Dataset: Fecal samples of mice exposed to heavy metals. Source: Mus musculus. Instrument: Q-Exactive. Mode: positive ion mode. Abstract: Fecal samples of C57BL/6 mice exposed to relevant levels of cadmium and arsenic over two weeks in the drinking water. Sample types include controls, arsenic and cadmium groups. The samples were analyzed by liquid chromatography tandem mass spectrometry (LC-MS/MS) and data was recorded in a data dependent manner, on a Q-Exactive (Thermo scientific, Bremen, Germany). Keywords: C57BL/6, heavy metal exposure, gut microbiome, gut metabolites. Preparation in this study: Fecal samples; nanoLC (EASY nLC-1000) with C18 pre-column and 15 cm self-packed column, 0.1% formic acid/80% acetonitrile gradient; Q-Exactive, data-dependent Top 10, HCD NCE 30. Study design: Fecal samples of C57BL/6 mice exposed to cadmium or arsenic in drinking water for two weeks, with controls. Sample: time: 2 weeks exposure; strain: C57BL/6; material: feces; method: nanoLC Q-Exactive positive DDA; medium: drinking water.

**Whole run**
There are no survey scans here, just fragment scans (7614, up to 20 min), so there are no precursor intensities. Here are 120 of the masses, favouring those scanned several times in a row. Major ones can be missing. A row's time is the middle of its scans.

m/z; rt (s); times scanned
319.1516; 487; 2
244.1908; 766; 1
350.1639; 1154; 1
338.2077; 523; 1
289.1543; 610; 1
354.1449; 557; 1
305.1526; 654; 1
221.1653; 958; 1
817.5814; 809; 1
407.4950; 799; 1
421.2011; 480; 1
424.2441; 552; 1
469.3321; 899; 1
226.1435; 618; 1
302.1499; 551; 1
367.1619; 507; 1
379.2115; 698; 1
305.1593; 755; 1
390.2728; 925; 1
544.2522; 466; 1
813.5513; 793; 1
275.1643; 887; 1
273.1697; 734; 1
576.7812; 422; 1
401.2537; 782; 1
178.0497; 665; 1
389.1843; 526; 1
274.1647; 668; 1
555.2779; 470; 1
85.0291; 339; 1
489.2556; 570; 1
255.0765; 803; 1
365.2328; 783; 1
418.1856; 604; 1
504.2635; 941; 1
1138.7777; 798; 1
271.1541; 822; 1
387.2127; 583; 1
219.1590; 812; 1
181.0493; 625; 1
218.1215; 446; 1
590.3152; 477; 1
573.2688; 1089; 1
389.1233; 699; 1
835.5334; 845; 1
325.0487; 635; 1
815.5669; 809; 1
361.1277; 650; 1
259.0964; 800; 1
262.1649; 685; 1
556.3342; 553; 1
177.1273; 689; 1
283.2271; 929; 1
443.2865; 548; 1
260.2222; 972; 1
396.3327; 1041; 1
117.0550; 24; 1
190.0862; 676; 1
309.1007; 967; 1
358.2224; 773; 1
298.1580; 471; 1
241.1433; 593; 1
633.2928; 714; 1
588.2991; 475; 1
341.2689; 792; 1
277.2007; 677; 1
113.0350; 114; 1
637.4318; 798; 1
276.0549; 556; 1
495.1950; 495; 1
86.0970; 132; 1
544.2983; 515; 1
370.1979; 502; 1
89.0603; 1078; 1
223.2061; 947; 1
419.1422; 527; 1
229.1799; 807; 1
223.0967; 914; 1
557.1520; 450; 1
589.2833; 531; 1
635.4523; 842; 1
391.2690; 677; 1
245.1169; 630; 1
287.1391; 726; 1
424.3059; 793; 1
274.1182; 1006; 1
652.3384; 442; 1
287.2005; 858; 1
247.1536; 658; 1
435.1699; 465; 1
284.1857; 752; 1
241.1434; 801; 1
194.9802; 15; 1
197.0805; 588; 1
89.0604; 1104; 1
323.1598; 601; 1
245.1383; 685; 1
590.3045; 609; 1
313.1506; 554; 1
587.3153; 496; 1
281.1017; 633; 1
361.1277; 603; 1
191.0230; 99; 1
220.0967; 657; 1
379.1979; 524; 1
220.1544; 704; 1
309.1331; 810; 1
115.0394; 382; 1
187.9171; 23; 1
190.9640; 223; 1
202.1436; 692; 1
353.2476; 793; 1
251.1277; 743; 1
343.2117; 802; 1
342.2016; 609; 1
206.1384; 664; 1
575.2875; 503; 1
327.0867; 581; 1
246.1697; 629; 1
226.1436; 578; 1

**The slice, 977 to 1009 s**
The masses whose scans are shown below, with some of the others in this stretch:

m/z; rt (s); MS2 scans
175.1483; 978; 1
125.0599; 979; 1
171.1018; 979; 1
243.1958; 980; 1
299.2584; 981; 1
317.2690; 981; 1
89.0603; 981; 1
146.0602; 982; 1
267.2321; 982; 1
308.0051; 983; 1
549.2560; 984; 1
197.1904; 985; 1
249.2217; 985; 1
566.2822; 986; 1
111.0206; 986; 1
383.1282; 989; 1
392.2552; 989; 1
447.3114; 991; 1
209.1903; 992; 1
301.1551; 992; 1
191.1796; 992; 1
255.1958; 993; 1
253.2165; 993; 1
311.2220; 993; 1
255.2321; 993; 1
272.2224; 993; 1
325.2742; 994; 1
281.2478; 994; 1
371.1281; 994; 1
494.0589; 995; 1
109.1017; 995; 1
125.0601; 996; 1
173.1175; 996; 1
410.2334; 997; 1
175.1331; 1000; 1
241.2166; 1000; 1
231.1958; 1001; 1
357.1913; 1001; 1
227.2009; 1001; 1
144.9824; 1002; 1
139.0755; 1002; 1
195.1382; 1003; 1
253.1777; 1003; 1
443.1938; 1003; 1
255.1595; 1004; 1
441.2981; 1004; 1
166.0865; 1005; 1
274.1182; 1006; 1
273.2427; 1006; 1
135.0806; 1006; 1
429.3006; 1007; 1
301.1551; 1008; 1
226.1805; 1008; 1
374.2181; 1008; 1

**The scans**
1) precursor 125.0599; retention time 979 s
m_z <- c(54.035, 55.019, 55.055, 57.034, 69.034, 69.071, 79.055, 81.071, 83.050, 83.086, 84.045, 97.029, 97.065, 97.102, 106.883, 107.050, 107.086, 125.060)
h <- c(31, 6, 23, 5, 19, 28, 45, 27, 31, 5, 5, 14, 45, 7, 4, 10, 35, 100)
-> The ion is C7H9O2+. (p = 1.00).
Peaks: 125.060 precursor | 107.050 C7H7O+ (H2O lost) | 97.065 C6H9O+ (CO lost) | 97.029 C5H5O2+ (C2H4 lost) | 83.050 C5H7O+ (C2H2O lost) | 81.071 C6H9+ (CO2 lost) | 79.055 C6H7+ (CH2O2 lost) | 69.071 C5H9+ (C2O2 lost) | 69.034 C4H5O+ (C3H4O lost) | 57.034 C3H5O+ (C4H4O lost) | 55.055 C4H7+ (C3H2O2 lost) | 55.019 C3H3O+ (C4H6O lost)

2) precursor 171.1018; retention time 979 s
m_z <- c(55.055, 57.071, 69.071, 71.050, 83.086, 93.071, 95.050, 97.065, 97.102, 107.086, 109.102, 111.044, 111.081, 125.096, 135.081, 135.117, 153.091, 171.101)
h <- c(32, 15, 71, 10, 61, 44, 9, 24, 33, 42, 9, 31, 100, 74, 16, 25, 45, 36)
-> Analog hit: 6-[(2Z)-pent-2-en-1-yl]oxan-2-one | CCC=CCC1CCCC(=O)O1 | [M+H]+ | delta +1.9793 | +O -CH2. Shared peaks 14, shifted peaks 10. That gives C9H14O3 ([M+H]+). Treat the relationship as a lead only.
Peaks: 171.101 precursor | 153.091 C9H13O2+ (H2O lost) | 135.081 C9H11O+ (2 H2O lost) | 125.096 C8H13O+ (CH2O2 lost) | 111.081 C7H11O+ (C2H4O2 lost) | 111.044 C6H7O2+ (C3H8O lost) | 109.102 C8H13+ (CH2O3 lost) | 107.086 C8H11+ (CH2O2 + H2O lost) | 97.102 C7H13+ (C2H2O3 lost) | 97.065 C6H9O+ (C3H6O2 lost) | 95.050 C6H7O+ (C3H8O2 lost) | 93.071 C7H9+ (C2H6O3 lost) | 83.086 C6H11+ (C3H4O3 lost) | 71.050 C4H7O+ | 69.071 C5H9+ | 55.055 C4H7+

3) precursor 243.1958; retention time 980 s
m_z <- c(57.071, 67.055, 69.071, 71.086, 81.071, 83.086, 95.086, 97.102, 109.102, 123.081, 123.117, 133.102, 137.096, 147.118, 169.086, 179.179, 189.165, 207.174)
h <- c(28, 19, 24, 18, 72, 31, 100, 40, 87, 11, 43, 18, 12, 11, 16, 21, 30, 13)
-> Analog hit: Nephrosteranic acid | CCCCCCCCCCCC1OC(=O)C(C)C1C(=O)O | [M+H]+ | delta -56.0262 | -C3H4O. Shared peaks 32, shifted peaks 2. Ion C14H27O3+, neutral C14H26O3. The scaffold is a hypothesis.
Peaks: 207.174 C14H23O+ (2 H2O lost) | 189.165 C14H21+ (3 H2O lost) | 179.179 C13H23+ (CH2O2 + H2O lost) | 147.118 C11H15+ | 133.102 C10H13+ | 123.117 C9H15+ | 123.081 C8H11O+ | 109.102 C8H13+ | 97.102 C7H13+ | 95.086 C7H11+ | 83.086 C6H11+ | 81.071 C6H9+ | 71.086 C5H11+ | 69.071 C5H9+ | 67.055 C5H7+ | 57.071 C4H9+

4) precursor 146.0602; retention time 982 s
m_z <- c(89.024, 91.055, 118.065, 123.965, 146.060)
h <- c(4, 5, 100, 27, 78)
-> The ion is C9H8NO+. (p = 1.00).
Peaks: 146.060 precursor | 118.065 C8H8N+ (CO lost) | 91.055 C7H7+ (C2HNO lost)

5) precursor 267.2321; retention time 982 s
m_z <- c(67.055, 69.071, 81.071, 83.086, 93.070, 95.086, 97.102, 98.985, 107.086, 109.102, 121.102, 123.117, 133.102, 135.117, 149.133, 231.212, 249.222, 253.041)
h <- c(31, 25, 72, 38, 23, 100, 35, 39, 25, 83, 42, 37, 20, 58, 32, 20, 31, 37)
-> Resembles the [M+H]+ spectrum of FA 18:1 (m/z 283.2632); the precursor differs by -CH4. 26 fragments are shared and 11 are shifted. Formula C17H30O2, [M+H]+. Treat the relationship as a lead only.
Peaks: 249.222 C17H29O+ (H2O lost) | 231.212 C17H27+ (2 H2O lost) | 149.133 C11H17+ | 135.117 C10H15+ | 133.102 C10H13+ | 123.117 C9H15+ | 121.102 C9H13+ | 109.102 C8H13+ | 107.086 C8H11+ | 97.102 C7H13+ | 95.086 C7H11+ | 93.070 C7H9+ | 83.086 C6H11+ | 81.071 C6H9+ | 69.071 C5H9+ | 67.055 C5H7+

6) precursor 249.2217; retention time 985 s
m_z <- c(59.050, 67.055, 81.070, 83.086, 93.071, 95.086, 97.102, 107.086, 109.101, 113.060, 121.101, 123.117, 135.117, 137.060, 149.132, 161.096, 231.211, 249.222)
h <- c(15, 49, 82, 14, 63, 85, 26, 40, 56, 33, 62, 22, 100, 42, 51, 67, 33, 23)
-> The ion is C17H29O+. (p = 1.00).
Peaks: 249.222 precursor | 231.211 C17H27+ (H2O lost) | 149.132 C11H17+ | 135.117 C10H15+ | 123.117 C9H15+ | 121.101 C9H13+ | 109.101 C8H13+ | 107.086 C8H11+ | 97.102 C7H13+ | 95.086 C7H11+ | 93.071 C7H9+ | 83.086 C6H11+ | 81.070 C6H9+ | 67.055 C5H7+ | 59.050 C3H7O+

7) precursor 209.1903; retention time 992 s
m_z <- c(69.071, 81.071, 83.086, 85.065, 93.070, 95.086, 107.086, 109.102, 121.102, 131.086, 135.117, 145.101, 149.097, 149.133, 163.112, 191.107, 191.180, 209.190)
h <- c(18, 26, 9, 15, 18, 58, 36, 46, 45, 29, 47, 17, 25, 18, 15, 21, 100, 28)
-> The ion is C14H25O+. (p = 1.00). Class: Fatty Acyls.
Peaks: 209.190 precursor | 191.180 C14H23+ (H2O lost) | 149.133 C11H17+ (C3H8O lost) | 135.117 C10H15+ (C4H10O lost) | 121.102 C9H13+ (C5H12O lost) | 109.102 C8H13+ | 107.086 C8H11+ | 95.086 C7H11+ | 93.070 C7H9+ | 85.065 C5H9O+ | 83.086 C6H11+ | 81.071 C6H9+ | 69.071 C5H9+

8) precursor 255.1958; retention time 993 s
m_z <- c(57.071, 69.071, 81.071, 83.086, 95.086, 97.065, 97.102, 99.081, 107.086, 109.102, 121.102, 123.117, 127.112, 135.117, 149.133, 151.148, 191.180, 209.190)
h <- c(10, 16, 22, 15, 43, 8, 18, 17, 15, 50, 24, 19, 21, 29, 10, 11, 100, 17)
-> The ion is C15H27O3+. (p = 0.99).
Peaks: 209.190 C14H25O+ (CH2O2 lost) | 191.180 C14H23+ (CH2O2 + H2O lost) | 151.148 C11H19+ | 149.133 C11H17+ | 135.117 C10H15+ | 127.112 C8H15O+ | 123.117 C9H15+ | 121.102 C9H13+ | 109.102 C8H13+ | 107.086 C8H11+ | 99.081 C6H11O+ | 97.102 C7H13+ | 97.065 C6H9O+ | 95.086 C7H11+ | 83.086 C6H11+ | 81.071 C6H9+ | 69.071 C5H9+ | 57.071 C4H9+

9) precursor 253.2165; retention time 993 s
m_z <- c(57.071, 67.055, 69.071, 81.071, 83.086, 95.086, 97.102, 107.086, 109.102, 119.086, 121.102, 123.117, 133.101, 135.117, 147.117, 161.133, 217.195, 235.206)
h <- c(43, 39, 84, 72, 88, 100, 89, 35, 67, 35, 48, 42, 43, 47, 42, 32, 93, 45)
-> The ion is C16H29O2+. (p = 1.00). Class: Fatty Acyls.
Peaks: 235.206 C16H27O+ (H2O lost) | 217.195 C16H25+ (2 H2O lost) | 135.117 C10H15+ | 133.101 C10H13+ | 123.117 C9H15+ | 121.102 C9H13+ | 119.086 C9H11+ | 109.102 C8H13+ | 107.086 C8H11+ | 97.102 C7H13+ | 95.086 C7H11+ | 83.086 C6H11+ | 81.071 C6H9+ | 69.071 C5H9+ | 67.055 C5H7+ | 57.071 C4H9+

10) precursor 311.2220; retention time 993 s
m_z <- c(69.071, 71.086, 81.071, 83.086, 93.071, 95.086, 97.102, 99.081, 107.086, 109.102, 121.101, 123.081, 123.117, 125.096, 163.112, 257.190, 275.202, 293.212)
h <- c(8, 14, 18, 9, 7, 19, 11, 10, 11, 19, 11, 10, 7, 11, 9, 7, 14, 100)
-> The ion is C18H31O4+. (p = 1.00).
Peaks: 293.212 C18H29O3+ (H2O lost) | 275.202 C18H27O2+ (2 H2O lost) | 257.190 C18H25O+ (3 H2O lost) | 163.112 C11H15O+ | 125.096 C8H13O+ | 123.117 C9H15+ | 123.081 C8H11O+ | 121.101 C9H13+ | 109.102 C8H13+ | 107.086 C8H11+ | 99.081 C6H11O+ | 97.102 C7H13+ | 95.086 C7H11+ | 93.071 C7H9+ | 83.086 C6H11+ | 81.071 C6H9+ | 71.086 C5H11+ | 69.071 C5H9+

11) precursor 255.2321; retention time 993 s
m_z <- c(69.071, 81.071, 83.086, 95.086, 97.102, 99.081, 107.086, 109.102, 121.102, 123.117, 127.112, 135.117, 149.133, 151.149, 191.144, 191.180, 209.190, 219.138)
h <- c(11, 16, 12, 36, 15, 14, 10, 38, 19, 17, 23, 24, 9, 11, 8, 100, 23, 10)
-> The ion is C16H31O2+. A better scan would help confirm this. (p = 0.97).
Peaks: 209.190 C14H25O+ (C2H6O lost) | 191.180 C14H23+ | 151.149 C11H19+ | 135.117 C10H15+ | 127.112 C8H15O+ | 123.117 C9H15+ | 121.102 C9H13+ | 109.102 C8H13+ | 107.086 C8H11+ | 99.081 C6H11O+ | 97.102 C7H13+ | 95.086 C7H11+ | 83.086 C6H11+ | 81.071 C6H9+ | 69.071 C5H9+

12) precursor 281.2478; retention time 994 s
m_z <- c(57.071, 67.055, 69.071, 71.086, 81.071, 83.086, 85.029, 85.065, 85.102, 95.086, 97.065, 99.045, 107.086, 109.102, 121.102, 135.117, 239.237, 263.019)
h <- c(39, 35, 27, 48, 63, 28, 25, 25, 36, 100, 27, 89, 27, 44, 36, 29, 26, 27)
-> The ion is C18H33O2+. (p = 1.00).
Chance of each structure for C18H32O2 [M+H]+: octadec-9-ene-2,5-dione, CCCCCCCCC=CCCCC(=O)CCC(C)=O: 0.06 | other: 0.94
Peaks: 239.237 C16H31O+ (C2H2O lost) | 135.117 C10H15+ | 121.102 C9H13+ | 109.102 C8H13+ | 107.086 C8H11+ | 99.045 C5H7O2+ | 97.065 C6H9O+ | 95.086 C7H11+ | 85.102 C6H13+ | 85.065 C5H9O+ | 85.029 C4H5O2+ | 83.086 C6H11+ | 81.071 C6H9+ | 71.086 C5H11+ | 69.071 C5H9+ | 67.055 C5H7+ | 57.071 C4H9+

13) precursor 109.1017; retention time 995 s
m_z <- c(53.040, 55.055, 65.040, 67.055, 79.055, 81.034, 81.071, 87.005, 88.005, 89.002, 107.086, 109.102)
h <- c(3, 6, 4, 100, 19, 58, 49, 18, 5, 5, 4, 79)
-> The ion is C8H13+. (p = 0.97).
Peaks: 109.102 precursor | 81.071 C6H9+ (C2H4 lost) | 79.055 C6H7+ (C2H6 lost) | 67.055 C5H7+ (C3H6 lost) | 55.055 C4H7+ (C4H6 lost)

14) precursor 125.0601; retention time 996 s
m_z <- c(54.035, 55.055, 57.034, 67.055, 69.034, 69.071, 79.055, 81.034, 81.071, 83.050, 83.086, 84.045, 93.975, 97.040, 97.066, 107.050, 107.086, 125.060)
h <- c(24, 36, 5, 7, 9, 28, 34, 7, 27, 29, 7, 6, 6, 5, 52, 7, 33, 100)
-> The ion is C7H9O2+. (p = 1.00).
Peaks: 125.060 precursor | 107.050 C7H7O+ (H2O lost) | 97.066 C6H9O+ (CO lost) | 83.050 C5H7O+ (C2H2O lost) | 81.071 C6H9+ (CO2 lost) | 81.034 C5H5O+ (C2H4O lost) | 79.055 C6H7+ (CH2O2 lost) | 69.071 C5H9+ (C2O2 lost) | 69.034 C4H5O+ (C3H4O lost) | 67.055 C5H7+ (C2H2O2 lost) | 57.034 C3H5O+ (C4H4O lost) | 55.055 C4H7+ (C3H2O2 lost)

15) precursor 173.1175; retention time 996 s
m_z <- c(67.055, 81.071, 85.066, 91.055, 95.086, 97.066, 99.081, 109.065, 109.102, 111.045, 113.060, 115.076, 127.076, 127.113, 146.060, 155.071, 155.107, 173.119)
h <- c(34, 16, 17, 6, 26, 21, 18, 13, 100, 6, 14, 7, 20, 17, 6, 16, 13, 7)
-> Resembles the [M+H]+ spectrum of FA 9:2 (m/z 155.1067); the precursor differs by +H2O. (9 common, 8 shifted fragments) That gives C9H17O3+. Treat the relationship as a lead only.
Peaks: 173.119 precursor | 155.107 C9H15O2+ (H2O lost) | 127.113 C8H15O+ (CH2O2 lost) | 127.076 C7H11O2+ (C2H6O lost) | 115.076 C6H11O2+ (C3H6O lost) | 113.060 C6H9O2+ (C3H8O lost) | 109.102 C8H13+ (CH2O2 + H2O lost) | 109.065 C7H9O+ | 99.081 C6H11O+ (C3H6O2 lost) | 97.066 C6H9O+ (C3H8O2 lost) | 95.086 C7H11+ (C2H6O3 lost) | 91.055 C7H7+ | 85.066 C5H9O+ (C4H8O2 lost) | 81.071 C6H9+ (C3H8O3 lost) | 67.055 C5H7+

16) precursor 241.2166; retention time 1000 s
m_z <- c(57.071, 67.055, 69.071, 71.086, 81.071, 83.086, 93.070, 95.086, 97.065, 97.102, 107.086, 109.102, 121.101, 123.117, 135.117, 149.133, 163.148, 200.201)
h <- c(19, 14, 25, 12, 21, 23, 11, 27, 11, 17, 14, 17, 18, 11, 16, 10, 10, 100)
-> The ion is C15H29O2+. (p = 1.00).
Peaks: 163.148 C12H19+ | 123.117 C9H15+ | 121.101 C9H13+ | 109.102 C8H13+ | 107.086 C8H11+ | 97.102 C7H13+ | 97.065 C6H9O+ | 95.086 C7H11+ | 93.070 C7H9+ | 83.086 C6H11+ | 81.071 C6H9+ | 71.086 C5H11+ | 69.071 C5H9+ | 67.055 C5H7+ | 57.071 C4H9+

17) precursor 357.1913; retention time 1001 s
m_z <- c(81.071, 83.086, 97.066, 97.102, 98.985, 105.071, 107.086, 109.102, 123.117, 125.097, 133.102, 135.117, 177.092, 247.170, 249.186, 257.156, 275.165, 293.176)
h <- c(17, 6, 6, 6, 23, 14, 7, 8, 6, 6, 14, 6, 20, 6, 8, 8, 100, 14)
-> Ion formula probably C18H29O7+. (p = 0.57).
Peaks: 293.176 C17H25O4+ (CH2O2 + H2O lost) | 275.165 C17H23O3+ | 257.156 C17H21O2+ | 249.186 C16H25O2+ | 247.170 C16H23O2+ | 177.092 C11H13O2+ | 135.117 C10H15+ | 133.102 C10H13+ | 125.097 C8H13O+ | 123.117 C9H15+ | 109.102 C8H13+ | 107.086 C8H11+ | 105.071 C8H9+ | 97.102 C7H13+ | 97.066 C6H9O+ | 83.086 C6H11+ | 81.071 C6H9+

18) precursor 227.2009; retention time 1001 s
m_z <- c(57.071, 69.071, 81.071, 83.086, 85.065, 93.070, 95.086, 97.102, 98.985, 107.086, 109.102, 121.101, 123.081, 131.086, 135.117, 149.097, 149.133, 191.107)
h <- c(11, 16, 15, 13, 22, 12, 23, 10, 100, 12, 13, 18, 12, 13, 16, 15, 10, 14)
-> Likely formula C14H26O2 ([M+H]+, ion C14H27O2+). (p = 0.93). Class: Fatty Acyls.
Peaks: 149.133 C11H17+ | 123.081 C8H11O+ | 121.101 C9H13+ | 109.102 C8H13+ | 107.086 C8H11+ | 97.102 C7H13+ | 95.086 C7H11+ | 93.070 C7H9+ | 85.065 C5H9O+ | 83.086 C6H11+ | 81.071 C6H9+ | 69.071 C5H9+ | 57.071 C4H9+

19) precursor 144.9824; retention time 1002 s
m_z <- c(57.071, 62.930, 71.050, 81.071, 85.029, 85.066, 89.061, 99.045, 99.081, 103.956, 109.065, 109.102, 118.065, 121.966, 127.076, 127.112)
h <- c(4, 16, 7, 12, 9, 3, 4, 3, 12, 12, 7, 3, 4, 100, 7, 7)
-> No confident match or formula.

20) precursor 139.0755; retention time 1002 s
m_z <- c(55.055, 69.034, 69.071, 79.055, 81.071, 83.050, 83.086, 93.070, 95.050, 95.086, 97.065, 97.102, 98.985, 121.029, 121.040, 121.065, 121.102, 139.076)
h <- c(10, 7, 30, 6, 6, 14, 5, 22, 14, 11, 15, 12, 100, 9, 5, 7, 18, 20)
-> Likely formula C8H10O2 ([M+H]+, ion C8H11O2+).

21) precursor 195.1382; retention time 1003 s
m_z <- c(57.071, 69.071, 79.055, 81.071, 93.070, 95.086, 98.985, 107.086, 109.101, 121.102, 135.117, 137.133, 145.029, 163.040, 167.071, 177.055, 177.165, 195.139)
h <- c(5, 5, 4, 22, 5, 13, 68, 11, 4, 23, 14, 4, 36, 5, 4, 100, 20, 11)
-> Likely formula C12H18O2 ([M+H]+, ion C12H19O2+). Much of the strong signal is not assigned to this ion.

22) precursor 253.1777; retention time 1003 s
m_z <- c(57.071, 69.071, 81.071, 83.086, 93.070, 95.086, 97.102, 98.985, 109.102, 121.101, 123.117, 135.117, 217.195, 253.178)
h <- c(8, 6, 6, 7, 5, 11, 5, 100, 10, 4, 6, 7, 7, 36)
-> Ion formula probably C13H26NaO3+.

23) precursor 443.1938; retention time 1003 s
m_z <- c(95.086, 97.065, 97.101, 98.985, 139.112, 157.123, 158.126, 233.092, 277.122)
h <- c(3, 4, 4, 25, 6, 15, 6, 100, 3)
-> Ion formula probably C16H38NaO8P2+. Another ion of the same compound would help confirm this. (p = 0.74).
Peaks: 233.092 C8H19NaO4P+ | 157.123 C9H17O2+ | 139.112 C9H15O+ | 97.065 C6H9O+

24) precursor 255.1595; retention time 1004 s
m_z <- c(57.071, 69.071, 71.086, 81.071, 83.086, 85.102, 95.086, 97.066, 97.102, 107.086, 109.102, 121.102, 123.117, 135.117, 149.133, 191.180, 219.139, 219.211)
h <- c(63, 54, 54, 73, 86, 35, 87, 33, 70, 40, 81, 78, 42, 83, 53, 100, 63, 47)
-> Ion formula probably C14H23O4+. (p = 0.87).
Peaks: 219.139 C14H19O2+ (2 H2O lost) | 149.133 C11H17+ | 135.117 C10H15+ | 123.117 C9H15+ | 121.102 C9H13+ | 109.102 C8H13+ | 107.086 C8H11+ | 97.102 C7H13+ | 97.066 C6H9O+ | 95.086 C7H11+ | 85.102 C6H13+ | 83.086 C6H11+ | 81.071 C6H9+ | 71.086 C5H11+ | 69.071 C5H9+ | 57.071 C4H9+

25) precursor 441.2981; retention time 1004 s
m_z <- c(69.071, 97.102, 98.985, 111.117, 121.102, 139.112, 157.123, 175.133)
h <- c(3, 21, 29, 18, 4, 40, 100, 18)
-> Ion formula probably C28H41O4+. A better scan would help confirm this. (p = 0.54).
Peaks: 175.133 C9H19O3+ | 157.123 C9H17O2+ | 139.112 C9H15O+ | 111.117 C8H15+ | 97.102 C7H13+

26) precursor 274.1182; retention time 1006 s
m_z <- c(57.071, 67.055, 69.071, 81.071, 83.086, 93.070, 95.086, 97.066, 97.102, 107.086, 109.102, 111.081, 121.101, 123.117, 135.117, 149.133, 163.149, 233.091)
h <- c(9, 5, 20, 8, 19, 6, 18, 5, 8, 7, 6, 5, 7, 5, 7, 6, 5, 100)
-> Fragments with one fitting formula: 135.117 C10H15+, 123.117 C9H15+, 121.101 C9H13+, 109.102 C8H13+, 107.086 C8H11+, 97.102 C7H13+, 97.066 C6H9O+, 95.086 C7H11+, 93.070 C7H9+, 83.086 C6H11+, 81.071 C6H9+, 69.071 C5H9+, 57.071 C4H9+.

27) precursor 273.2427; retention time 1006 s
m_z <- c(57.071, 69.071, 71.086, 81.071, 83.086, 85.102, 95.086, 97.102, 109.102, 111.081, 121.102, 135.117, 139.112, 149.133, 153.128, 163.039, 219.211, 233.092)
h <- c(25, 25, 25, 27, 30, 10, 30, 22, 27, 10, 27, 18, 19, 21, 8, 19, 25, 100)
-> Likely formula C16H32O3 ([M+H]+, ion C16H33O3+). (p = 0.95). Class: Fatty Acyls.
Chance of each structure for C16H32O3 [M+H]+: 16-hydroxypalmitic acid, O=C(O)CCCCCCCCCCCCCCCO: 0.14 | other: 0.86
Peaks: 219.211 C16H27+ (3 H2O lost) | 149.133 C11H17+ | 139.112 C9H15O+ | 135.117 C10H15+ | 121.102 C9H13+ | 111.081 C7H11O+ | 109.102 C8H13+ | 97.102 C7H13+ | 95.086 C7H11+ | 85.102 C6H13+ | 83.086 C6H11+ | 81.071 C6H9+ | 71.086 C5H11+ | 69.071 C5H9+ | 57.071 C4H9+

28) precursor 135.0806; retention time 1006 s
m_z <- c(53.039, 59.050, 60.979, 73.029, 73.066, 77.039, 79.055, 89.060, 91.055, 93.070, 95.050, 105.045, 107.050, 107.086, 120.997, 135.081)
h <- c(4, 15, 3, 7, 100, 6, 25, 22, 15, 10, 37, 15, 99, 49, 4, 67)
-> The ion is C9H11O+. (p = 1.00).
Peaks: 135.081 precursor | 107.086 C8H11+ (CO lost) | 107.050 C7H7O+ (C2H4 lost) | 95.050 C6H7O+ (C3H4 lost) | 93.070 C7H9+ (C2H2O lost) | 91.055 C7H7+ (C2H4O lost) | 79.055 C6H7+ (C3H4O lost) | 77.039 C6H5+ (C3H6O lost) | 59.050 C3H7O+ (C6H4 lost) | 53.039 C4H5+ (C5H6O lost)

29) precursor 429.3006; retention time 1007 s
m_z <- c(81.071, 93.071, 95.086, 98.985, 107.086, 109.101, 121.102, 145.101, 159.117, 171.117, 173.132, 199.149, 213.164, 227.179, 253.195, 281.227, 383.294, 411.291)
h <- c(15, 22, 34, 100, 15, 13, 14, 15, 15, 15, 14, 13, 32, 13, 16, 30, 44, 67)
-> The ion is C27H41O4+. (p = 0.91).
Chance of each structure for C27H44O6 [M+H-2H2O]+: CC(CC=CC(CO)C(=O)O)C1CCC2C3C(O)CC4CC(O)CCC4(C)C3CC(O)C12C: 0.14 | CC(CC(=O)OCC=CCO)C1CCC2C3C(O)CC4CC(O)CCC4(C)C3CC(O)C12C (in silico): 0.04 | other: 0.82
Peaks: 411.291 C27H39O3+ (H2O lost) | 383.294 C26H39O2+ (CH2O2 lost) | 281.227 C21H29+ | 253.195 C19H25+ | 213.164 C16H21+ | 199.149 C15H19+ | 171.117 C13H15+ | 159.117 C12H15+ | 145.101 C11H13+ | 121.102 C9H13+ | 109.101 C8H13+ | 107.086 C8H11+ | 95.086 C7H11+ | 93.071 C7H9+ | 81.071 C6H9+

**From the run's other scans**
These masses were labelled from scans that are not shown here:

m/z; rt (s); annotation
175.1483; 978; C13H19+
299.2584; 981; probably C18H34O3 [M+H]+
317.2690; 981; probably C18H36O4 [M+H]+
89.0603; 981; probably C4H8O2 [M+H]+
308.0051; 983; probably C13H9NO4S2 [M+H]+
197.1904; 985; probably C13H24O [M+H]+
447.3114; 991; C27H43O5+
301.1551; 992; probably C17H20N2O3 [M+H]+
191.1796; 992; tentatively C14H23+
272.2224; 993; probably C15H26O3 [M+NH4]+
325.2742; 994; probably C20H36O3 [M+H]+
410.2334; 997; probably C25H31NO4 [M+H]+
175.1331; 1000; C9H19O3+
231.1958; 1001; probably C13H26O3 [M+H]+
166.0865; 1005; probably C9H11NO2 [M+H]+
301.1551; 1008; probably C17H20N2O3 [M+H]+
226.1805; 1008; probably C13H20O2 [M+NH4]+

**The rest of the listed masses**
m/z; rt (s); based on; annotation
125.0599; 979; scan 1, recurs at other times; C7H9O2+ (perhaps background, or a peak's tail)
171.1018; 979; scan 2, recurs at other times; probably C9H14O3 [M+H]+ (perhaps background, or a peak's tail)
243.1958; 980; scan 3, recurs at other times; probably C14H26O3 [M+H]+ (perhaps background, or a peak's tail)
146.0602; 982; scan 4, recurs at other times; C9H8NO+ (perhaps background, or a peak's tail)
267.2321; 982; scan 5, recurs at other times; probably C17H30O2 [M+H]+ (perhaps background, or a peak's tail)
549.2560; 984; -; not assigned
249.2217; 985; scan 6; C17H29O+
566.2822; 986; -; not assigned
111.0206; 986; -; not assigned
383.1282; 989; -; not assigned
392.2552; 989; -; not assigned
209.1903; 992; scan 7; C14H25O+
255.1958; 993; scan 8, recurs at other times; C15H27O3+ (perhaps background, or a peak's tail)
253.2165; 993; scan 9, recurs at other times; C16H29O2+ (perhaps background, or a peak's tail)
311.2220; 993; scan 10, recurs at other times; C18H31O4+ (perhaps background, or a peak's tail)
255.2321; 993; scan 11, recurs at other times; probably C16H31O2+ (perhaps background, or a peak's tail)
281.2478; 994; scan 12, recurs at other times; C18H33O2+ (perhaps background, or a peak's tail)
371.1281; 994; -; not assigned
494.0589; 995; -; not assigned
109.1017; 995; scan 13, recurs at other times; C8H13+ (perhaps background, or a peak's tail)
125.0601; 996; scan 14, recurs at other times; C7H9O2+ (perhaps background, or a peak's tail)
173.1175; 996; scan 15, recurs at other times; C9H17O3+ (perhaps background, or a peak's tail)
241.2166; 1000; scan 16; C15H29O2+
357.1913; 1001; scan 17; tentatively C18H29O7+
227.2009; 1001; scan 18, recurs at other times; probably C14H26O2 [M+H]+ (perhaps background, or a peak's tail)
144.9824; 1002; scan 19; not assigned
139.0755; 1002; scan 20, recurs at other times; probably C8H10O2 [M+H]+ (perhaps background, or a peak's tail)
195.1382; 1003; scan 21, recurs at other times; probably C12H18O2 [M+H]+ (the spectrum may be mixed) (perhaps background, or a peak's tail)
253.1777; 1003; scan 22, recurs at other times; tentatively C13H26NaO3+ (perhaps background, or a peak's tail)
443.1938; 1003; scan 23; tentatively C16H38NaO8P2+
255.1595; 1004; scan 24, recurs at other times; tentatively C14H23O4+ (perhaps background, or a peak's tail)
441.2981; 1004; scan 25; tentatively C28H41O4+
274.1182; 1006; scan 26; not assigned
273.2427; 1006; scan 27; probably C16H32O3 [M+H]+
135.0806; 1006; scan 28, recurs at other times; C9H11O+ (perhaps background, or a peak's tail)
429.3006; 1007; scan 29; C27H41O4+
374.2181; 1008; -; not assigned